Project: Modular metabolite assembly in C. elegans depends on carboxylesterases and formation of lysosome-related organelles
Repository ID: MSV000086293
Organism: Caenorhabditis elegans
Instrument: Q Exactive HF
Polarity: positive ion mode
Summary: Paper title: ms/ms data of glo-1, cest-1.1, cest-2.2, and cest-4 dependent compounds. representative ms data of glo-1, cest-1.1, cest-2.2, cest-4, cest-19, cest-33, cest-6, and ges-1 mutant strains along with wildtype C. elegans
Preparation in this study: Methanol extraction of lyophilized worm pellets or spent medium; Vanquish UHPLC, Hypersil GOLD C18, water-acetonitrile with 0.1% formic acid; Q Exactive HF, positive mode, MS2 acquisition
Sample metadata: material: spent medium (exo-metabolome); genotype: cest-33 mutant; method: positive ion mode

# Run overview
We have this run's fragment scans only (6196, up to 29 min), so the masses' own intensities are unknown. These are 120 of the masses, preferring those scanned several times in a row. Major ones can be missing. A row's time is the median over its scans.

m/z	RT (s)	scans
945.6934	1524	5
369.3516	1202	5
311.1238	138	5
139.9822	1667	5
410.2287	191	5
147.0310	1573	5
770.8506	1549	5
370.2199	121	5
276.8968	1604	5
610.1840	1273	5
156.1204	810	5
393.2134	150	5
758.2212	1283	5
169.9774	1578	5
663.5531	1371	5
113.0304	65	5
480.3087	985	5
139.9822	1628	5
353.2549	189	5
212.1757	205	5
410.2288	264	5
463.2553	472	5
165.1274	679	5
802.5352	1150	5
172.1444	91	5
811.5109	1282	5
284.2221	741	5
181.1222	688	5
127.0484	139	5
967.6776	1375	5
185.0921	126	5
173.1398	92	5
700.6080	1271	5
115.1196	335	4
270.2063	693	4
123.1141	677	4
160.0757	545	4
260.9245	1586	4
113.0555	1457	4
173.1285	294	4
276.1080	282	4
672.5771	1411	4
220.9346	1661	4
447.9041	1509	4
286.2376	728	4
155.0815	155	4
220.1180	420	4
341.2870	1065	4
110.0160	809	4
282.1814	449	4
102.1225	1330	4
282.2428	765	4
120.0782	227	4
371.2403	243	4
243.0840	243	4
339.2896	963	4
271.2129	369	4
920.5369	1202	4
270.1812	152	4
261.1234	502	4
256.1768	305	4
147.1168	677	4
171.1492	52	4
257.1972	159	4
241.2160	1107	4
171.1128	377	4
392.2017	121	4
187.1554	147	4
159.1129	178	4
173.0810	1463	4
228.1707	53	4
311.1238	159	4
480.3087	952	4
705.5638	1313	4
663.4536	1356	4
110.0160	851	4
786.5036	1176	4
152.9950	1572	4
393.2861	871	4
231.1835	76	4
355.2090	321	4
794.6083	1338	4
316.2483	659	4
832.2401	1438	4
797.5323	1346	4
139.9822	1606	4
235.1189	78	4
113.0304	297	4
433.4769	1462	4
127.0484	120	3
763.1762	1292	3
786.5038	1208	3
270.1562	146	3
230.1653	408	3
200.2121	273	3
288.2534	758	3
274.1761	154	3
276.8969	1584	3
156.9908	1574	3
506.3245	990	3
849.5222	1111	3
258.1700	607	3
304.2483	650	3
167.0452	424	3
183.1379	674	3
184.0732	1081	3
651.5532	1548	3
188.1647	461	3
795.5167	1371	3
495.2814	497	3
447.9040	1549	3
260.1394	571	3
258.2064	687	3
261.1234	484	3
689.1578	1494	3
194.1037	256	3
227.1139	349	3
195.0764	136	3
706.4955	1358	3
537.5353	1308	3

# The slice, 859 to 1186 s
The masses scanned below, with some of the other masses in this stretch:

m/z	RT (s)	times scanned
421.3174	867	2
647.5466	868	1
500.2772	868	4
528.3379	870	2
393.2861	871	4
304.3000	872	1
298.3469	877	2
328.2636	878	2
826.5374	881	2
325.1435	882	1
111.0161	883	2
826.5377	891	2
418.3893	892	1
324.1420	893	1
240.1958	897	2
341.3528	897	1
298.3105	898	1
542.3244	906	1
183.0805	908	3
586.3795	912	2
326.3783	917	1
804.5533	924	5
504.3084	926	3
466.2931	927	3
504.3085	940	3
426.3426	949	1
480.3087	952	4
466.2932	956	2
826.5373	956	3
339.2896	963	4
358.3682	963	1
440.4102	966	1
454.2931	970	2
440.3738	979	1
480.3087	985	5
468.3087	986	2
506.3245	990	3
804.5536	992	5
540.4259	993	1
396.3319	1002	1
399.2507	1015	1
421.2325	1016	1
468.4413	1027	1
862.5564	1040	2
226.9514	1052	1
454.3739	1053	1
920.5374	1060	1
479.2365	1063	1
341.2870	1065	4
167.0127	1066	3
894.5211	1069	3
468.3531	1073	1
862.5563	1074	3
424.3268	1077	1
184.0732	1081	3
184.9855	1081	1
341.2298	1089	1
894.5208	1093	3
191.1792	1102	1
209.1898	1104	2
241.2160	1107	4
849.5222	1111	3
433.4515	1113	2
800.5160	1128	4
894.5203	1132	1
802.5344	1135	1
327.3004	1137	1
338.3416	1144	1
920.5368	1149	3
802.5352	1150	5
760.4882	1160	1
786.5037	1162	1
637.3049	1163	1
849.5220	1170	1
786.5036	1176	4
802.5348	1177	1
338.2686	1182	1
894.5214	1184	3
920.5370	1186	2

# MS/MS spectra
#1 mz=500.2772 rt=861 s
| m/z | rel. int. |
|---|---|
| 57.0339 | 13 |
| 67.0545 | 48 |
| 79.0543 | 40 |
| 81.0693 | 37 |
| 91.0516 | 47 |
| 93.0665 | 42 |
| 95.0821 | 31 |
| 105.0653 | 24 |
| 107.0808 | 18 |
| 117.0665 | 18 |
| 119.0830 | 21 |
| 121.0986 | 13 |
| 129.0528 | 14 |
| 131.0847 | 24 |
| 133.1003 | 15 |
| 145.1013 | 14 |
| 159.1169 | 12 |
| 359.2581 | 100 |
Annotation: The ion is C25H43NO7P+. Confidence 1.00. Class: Glycerophospholipids.

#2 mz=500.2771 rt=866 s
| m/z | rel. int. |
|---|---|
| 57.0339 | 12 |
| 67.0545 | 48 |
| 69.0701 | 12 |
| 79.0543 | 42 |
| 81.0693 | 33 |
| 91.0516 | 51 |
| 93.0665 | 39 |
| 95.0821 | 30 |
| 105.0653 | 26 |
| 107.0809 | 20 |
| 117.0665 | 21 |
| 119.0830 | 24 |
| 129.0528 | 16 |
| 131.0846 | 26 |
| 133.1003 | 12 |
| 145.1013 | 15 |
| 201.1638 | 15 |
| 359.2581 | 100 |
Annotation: LPE 20:5, C25H42NO7P, [M+H]+; lysophosphatidylethanolamine by its class-specific fragments.

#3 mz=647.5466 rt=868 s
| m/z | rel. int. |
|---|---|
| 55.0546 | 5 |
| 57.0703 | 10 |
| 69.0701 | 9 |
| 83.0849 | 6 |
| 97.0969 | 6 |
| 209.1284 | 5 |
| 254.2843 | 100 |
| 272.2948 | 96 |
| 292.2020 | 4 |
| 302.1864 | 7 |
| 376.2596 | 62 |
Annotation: Small ions: 83.0849 C6H11+, 69.0701 C5H9+.

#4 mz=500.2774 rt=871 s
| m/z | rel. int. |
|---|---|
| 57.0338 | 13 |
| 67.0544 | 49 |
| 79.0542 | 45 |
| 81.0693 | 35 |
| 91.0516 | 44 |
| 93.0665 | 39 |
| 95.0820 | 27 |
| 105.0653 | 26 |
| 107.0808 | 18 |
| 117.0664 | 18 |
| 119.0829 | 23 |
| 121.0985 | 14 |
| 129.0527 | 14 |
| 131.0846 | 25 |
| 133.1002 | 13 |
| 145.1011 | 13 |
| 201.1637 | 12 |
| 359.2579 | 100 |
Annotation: lysophosphatidylethanolamine; LPE 20:5; C25H42NO7P; [M+H]+.

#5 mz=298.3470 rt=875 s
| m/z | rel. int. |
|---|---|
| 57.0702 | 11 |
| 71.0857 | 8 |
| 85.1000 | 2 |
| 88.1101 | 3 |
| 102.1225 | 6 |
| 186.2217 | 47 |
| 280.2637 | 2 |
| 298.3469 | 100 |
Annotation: The ion is C20H44N+. Confidence 1.00. Class: Organonitrogen compounds.

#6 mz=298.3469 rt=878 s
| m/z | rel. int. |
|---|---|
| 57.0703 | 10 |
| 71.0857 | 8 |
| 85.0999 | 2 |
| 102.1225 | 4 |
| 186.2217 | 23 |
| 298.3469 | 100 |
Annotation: The ion is C20H44N+. Confidence 1.00. Class: Organonitrogen compounds.

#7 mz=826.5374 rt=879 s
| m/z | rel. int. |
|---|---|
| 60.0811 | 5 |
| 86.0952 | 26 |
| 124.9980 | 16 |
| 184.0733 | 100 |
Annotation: Fragments are those of a phosphatidylcholine. Mass fits PC 40:10, C48H76NO8P, as [M+H]+. Only the total of carbons and double bonds is known.

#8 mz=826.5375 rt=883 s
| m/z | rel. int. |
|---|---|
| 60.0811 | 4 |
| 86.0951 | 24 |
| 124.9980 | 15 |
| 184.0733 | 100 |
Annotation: Fragments are those of a phosphatidylcholine. Mass fits PC 40:10, C48H76NO8P, as [M+H]+.

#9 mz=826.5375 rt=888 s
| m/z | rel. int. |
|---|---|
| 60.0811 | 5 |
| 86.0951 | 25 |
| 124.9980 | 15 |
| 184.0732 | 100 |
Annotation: PC 40:10, C48H76NO8P, [M+H]+; phosphatidylcholine by its class-specific fragments.

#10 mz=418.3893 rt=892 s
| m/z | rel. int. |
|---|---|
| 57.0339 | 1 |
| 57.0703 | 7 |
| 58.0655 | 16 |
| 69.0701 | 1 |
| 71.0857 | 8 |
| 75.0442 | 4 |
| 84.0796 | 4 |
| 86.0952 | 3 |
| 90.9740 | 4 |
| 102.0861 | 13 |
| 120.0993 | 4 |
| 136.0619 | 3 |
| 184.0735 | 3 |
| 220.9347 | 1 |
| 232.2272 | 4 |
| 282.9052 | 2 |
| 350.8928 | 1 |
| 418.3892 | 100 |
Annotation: Best ion formula, uncertain: C24H52NO4+. Confidence 0.60.

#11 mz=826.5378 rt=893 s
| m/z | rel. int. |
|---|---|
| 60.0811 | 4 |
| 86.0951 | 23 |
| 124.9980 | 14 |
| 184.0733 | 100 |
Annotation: Lipid: PC 40:10 (C48H76NO8P, [M+H]+).

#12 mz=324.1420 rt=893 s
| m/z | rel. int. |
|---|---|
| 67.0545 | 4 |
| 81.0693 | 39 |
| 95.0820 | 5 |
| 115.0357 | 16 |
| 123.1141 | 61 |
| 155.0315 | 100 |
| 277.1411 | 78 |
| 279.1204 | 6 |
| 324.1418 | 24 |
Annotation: C14H23NNaO6+; most likely C14H23NO6 as [M+Na]+. No structure assigned. Confidence 0.97. Class: Fatty Acyls.

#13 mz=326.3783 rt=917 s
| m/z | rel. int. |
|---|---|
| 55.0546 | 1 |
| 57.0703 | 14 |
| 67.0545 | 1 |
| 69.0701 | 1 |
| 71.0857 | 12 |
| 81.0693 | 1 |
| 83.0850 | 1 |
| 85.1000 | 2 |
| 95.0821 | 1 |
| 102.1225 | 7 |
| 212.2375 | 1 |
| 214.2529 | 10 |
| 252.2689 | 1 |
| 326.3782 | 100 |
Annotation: The ion is C22H48N+. Confidence 0.99. Class: Organonitrogen compounds.

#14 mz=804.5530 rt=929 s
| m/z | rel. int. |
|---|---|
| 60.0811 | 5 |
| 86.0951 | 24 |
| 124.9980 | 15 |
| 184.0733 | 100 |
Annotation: Level 3: PC 38:7 | C46H78NO8P | [M+H]+.

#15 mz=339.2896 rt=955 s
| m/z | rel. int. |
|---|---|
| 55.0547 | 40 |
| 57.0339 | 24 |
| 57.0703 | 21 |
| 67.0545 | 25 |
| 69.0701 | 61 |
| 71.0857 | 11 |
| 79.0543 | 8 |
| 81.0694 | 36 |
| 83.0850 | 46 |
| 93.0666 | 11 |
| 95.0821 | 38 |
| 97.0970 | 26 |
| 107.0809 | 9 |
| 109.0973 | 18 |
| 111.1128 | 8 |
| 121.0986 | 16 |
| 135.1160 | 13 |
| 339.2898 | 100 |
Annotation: The ion is C21H39O3+. Confidence 1.00. Class: Glycerolipids.

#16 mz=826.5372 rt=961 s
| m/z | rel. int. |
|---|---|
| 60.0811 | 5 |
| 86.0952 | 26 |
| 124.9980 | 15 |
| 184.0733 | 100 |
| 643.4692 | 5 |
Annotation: The ion is C46H78NNaO8P+. Confidence 0.95. Class: Glycerophospholipids. This ion alone may not settle the call.

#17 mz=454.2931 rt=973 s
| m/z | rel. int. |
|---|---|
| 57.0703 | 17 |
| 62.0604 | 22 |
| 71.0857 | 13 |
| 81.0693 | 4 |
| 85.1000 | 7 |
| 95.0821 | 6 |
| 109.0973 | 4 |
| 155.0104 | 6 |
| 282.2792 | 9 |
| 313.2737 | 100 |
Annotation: lysophosphatidylethanolamine; LPE 16:0; C21H44NO7P; [M+H]+. Branching and the place of the chain on the backbone are not determined.

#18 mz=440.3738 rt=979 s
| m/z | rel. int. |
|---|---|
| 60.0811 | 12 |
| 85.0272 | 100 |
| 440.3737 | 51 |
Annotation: CAR 19:1, C26H49NO4, [M+H]+; acylcarnitine by its class-specific fragments. The chain is known only by its carbons and double bonds.

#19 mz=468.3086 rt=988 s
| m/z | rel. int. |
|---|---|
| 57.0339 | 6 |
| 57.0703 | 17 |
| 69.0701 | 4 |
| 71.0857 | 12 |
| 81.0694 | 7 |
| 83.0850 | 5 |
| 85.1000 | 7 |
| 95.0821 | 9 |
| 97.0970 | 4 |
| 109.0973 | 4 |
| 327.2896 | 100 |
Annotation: LPE 17:0, C22H46NO7P, [M+H]+; lysophosphatidylethanolamine by its class-specific fragments.

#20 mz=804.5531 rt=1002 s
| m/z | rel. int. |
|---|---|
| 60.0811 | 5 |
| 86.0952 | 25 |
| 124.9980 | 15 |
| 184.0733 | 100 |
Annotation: [M+H]+ of PC 38:7, C46H78NO8P (rule-based lipid annotation).

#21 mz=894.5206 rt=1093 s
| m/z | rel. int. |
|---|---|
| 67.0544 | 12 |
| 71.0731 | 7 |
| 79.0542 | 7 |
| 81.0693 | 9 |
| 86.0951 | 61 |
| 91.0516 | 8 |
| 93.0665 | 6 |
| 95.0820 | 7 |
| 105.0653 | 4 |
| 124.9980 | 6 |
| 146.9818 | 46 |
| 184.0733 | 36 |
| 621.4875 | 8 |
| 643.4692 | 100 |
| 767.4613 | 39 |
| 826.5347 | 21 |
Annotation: Small ions: 81.0693 C6H9+, 79.0542 C6H7+, 67.0544 C5H7+.

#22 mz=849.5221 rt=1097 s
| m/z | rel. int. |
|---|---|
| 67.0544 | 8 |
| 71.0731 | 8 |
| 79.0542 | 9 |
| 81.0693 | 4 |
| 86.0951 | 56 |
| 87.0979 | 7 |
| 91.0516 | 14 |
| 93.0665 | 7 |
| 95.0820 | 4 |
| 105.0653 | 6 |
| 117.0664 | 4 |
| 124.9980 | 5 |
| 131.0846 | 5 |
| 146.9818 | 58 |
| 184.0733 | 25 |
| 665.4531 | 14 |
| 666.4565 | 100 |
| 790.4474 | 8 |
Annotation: Tentatively the lipid PC 40:10 (C48H76NO8P, [M+Na]+). What was isolated is the M+1 isotope of that ion. Confidence 0.86.

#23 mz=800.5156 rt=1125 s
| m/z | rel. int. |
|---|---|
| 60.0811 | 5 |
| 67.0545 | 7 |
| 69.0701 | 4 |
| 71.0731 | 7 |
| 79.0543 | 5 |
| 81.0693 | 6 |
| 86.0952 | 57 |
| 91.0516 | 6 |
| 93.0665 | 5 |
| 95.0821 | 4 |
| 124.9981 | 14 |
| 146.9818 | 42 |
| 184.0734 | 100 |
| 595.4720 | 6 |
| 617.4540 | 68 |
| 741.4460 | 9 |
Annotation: Small ions: 81.0693 C6H9+, 67.0545 C5H7+.

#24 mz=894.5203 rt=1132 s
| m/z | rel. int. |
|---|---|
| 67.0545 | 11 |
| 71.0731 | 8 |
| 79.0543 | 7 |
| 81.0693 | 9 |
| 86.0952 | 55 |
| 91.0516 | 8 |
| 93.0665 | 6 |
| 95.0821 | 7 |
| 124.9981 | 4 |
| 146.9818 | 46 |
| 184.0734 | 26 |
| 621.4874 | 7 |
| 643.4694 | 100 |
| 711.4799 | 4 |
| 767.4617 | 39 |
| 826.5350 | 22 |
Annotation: Small ions: 81.0693 C6H9+, 79.0543 C6H7+, 67.0545 C5H7+.

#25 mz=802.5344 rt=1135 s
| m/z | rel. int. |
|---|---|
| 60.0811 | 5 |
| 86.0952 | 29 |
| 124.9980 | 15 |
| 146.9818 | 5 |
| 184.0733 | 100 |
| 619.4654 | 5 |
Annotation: Best ion formula, uncertain: C44H78NNaO8P+. Confidence 0.87. Class: Glycerophospholipids.

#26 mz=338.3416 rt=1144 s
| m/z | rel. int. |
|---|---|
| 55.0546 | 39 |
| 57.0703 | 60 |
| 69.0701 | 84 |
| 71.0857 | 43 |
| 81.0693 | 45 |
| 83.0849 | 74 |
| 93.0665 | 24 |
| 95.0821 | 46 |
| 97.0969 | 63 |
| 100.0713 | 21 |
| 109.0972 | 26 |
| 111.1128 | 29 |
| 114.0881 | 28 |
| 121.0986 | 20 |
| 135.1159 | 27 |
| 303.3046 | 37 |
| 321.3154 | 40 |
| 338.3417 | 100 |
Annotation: C22H44NO+; most likely C22H43NO as [M+H]+. No structure assigned. Confidence 0.94. Class: Fatty Acyls.

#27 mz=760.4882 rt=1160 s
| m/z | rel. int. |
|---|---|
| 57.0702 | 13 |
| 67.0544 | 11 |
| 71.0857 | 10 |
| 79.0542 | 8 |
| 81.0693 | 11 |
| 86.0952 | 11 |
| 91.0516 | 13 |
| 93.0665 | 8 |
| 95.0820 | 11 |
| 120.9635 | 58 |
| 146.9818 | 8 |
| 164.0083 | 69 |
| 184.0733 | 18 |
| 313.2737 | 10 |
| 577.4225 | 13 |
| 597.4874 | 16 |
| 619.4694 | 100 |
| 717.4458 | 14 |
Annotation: Best ion formula, uncertain: C41H72NNaO8P+. Confidence 0.83. Class: Glycerophospholipids.

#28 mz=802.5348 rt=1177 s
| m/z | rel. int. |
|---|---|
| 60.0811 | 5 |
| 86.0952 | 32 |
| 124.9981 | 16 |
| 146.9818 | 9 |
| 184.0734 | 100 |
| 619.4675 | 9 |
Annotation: C46H77NO8P+; most likely C46H76NO8P as [M+H]+. No structure assigned. Confidence 0.84. Class: Glycerophospholipids.

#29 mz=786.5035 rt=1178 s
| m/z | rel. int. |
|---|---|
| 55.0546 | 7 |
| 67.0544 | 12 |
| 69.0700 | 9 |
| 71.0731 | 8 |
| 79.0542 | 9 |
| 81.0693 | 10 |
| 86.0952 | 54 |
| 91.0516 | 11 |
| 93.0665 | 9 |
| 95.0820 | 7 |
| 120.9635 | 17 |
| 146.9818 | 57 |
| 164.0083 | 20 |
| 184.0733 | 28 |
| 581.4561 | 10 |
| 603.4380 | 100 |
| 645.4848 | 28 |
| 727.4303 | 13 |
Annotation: Best ion formula, uncertain: C43H74NNaO8P+. Confidence 0.86. Class: Glycerophospholipids.

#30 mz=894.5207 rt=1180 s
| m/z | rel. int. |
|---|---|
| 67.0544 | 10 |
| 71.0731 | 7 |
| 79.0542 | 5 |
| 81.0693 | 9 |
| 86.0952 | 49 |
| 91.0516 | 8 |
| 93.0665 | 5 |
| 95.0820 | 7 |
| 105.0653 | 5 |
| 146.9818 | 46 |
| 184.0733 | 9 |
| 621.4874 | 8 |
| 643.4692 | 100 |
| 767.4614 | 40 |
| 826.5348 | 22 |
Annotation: Small ions: 81.0693 C6H9+, 79.0542 C6H7+, 67.0544 C5H7+.

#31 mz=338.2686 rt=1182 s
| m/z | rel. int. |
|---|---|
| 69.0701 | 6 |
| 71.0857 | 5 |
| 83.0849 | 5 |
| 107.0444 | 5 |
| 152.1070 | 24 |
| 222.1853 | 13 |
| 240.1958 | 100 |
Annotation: The ion is C20H36NO3+. Confidence 0.97.

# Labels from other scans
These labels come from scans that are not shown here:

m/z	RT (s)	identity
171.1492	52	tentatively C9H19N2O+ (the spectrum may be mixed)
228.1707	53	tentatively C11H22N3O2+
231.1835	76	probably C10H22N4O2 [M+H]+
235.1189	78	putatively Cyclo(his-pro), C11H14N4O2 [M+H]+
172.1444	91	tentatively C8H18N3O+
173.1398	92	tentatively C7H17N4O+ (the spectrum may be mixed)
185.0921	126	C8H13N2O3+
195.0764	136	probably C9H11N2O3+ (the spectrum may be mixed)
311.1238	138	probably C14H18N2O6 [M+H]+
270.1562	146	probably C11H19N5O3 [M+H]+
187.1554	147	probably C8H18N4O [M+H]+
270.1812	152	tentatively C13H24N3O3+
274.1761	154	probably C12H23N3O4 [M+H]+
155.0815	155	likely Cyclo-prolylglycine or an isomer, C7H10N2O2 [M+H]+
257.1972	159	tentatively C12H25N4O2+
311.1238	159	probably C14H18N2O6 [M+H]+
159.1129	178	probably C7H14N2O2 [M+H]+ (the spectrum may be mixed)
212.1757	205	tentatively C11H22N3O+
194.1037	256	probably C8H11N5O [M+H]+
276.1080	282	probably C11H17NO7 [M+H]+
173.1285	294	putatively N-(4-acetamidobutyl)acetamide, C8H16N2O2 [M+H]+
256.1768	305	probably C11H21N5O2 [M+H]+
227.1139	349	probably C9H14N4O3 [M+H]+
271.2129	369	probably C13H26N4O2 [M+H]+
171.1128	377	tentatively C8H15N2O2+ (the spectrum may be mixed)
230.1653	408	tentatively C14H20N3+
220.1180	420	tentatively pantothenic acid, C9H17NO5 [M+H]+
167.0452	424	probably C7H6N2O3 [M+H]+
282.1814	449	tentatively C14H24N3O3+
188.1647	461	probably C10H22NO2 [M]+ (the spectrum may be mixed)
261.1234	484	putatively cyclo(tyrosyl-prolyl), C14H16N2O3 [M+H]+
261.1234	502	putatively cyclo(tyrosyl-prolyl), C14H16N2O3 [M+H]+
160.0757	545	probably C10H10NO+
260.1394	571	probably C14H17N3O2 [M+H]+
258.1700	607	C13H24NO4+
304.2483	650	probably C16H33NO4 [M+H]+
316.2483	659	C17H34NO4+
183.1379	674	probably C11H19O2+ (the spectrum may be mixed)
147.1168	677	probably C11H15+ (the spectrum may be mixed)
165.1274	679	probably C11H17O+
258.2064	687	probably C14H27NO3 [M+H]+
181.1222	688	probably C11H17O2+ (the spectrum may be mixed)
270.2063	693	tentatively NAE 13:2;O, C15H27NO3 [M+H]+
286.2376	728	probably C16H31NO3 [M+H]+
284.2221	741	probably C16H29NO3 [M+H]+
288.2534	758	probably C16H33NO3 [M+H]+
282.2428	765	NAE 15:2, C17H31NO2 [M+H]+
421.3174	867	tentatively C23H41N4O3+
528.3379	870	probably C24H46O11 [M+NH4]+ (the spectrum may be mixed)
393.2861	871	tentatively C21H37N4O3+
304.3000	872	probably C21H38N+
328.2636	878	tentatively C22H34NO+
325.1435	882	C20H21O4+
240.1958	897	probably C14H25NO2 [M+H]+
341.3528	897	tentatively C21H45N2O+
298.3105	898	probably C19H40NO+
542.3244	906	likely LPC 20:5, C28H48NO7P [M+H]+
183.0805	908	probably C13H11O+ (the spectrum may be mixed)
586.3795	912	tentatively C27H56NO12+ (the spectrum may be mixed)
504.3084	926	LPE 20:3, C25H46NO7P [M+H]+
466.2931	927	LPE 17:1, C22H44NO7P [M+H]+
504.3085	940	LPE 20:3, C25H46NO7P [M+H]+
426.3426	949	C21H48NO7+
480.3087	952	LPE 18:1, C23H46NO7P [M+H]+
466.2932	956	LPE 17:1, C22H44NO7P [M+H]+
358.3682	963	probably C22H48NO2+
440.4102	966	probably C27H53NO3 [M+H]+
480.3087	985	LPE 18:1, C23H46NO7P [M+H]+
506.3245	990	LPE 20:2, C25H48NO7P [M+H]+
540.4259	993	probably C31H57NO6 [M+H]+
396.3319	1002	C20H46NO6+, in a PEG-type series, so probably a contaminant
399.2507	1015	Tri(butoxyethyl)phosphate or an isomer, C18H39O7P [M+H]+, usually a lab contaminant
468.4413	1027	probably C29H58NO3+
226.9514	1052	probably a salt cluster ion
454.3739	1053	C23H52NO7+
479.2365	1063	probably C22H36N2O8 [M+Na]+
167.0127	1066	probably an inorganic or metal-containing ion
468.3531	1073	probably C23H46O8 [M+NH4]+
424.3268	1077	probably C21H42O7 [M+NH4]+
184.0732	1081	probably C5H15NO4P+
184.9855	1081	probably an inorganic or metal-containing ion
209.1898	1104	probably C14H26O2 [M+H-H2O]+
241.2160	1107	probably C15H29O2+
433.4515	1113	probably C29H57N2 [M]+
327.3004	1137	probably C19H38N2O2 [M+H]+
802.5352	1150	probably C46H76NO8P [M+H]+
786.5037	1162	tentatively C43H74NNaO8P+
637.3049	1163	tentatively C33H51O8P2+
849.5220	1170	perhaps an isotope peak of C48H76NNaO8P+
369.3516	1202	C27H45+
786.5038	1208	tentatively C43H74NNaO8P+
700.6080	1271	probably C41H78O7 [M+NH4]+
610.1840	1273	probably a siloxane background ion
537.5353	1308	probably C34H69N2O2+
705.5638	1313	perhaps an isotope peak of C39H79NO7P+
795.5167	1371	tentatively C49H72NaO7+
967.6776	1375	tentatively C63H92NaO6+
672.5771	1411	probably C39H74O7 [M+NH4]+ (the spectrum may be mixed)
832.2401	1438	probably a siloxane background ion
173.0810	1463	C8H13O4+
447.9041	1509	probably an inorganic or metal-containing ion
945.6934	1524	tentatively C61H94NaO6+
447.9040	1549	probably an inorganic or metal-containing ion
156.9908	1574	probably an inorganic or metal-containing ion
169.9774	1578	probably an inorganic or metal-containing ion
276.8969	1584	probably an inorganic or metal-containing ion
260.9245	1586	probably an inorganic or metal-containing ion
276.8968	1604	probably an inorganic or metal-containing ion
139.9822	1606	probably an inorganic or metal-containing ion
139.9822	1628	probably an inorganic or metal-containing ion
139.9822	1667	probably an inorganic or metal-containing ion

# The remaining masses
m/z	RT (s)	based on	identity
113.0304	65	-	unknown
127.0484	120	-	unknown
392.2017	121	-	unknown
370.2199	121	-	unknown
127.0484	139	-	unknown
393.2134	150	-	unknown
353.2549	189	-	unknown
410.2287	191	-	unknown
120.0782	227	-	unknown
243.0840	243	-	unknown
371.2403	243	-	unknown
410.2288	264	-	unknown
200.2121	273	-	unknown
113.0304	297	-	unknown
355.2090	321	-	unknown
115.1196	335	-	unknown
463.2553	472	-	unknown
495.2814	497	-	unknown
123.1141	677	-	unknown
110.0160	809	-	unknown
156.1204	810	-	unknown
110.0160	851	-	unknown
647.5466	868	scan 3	unknown
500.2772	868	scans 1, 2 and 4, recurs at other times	LPE 20:5, C25H42NO7P [M+H]+ (perhaps background, or a peak's tail)
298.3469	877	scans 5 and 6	C20H44N+
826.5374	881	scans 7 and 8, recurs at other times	PC 40:10, C48H76NO8P [M+H]+ (perhaps background, or a peak's tail)
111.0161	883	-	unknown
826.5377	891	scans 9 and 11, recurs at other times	PC 40:10, C48H76NO8P [M+H]+ (perhaps background, or a peak's tail)
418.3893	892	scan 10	tentatively C24H52NO4+
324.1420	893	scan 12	probably C14H23NO6 [M+Na]+
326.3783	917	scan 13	C22H48N+
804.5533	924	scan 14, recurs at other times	PC 38:7, C46H78NO8P [M+H]+ (perhaps background, or a peak's tail)
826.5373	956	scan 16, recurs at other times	probably C46H78NNaO8P+ (perhaps background, or a peak's tail)
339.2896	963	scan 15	C21H39O3+
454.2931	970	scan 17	LPE 16:0, C21H44NO7P [M+H]+
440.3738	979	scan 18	CAR 19:1, C26H49NO4 [M+H]+
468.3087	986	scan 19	LPE 17:0, C22H46NO7P [M+H]+
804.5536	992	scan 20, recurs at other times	PC 38:7, C46H78NO8P [M+H]+ (perhaps background, or a peak's tail)
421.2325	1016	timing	probably [M+Na]+ of the molecule that gives 399.2507 (Tri(butoxyethyl)phosphate or an isomer), usually a lab contaminant
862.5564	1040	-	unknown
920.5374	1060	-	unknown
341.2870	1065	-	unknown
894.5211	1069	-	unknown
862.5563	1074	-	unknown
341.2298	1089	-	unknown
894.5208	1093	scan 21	unknown
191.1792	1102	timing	probably [M+H-2H2O]+ of the molecule that gives 209.1898 (C14H26O2)
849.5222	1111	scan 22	perhaps an isotope peak of C48H76NNaO8P+
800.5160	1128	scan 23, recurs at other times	unknown (perhaps background, or a peak's tail)
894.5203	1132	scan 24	unknown
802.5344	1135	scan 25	tentatively C44H78NNaO8P+
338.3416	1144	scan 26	probably C22H43NO [M+H]+
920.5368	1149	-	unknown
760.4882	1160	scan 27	tentatively C41H72NNaO8P+
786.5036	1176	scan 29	tentatively C43H74NNaO8P+
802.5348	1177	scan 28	probably C46H76NO8P [M+H]+
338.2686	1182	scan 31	C20H36NO3+
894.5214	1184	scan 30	unknown
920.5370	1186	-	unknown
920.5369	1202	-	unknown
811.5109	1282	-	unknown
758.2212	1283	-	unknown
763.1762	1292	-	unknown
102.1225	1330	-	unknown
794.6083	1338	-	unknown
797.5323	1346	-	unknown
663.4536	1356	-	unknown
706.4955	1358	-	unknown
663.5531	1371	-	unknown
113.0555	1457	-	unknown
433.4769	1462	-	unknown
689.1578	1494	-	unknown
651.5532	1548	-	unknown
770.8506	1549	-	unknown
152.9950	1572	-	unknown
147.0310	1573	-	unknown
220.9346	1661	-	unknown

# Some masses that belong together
- At 1015 s, 2 masses probably come from one molecule, Tri(butoxyethyl)phosphate or an isomer (C18H39O7P), usually a lab contaminant: 399.2507 [M+H]+ and 421.2325 [M+Na]+.
- At 1104 s, 2 masses probably come from one molecule, C14H26O2: 209.1898 [M+H-H2O]+ and 191.1792 [M+H-2H2O]+.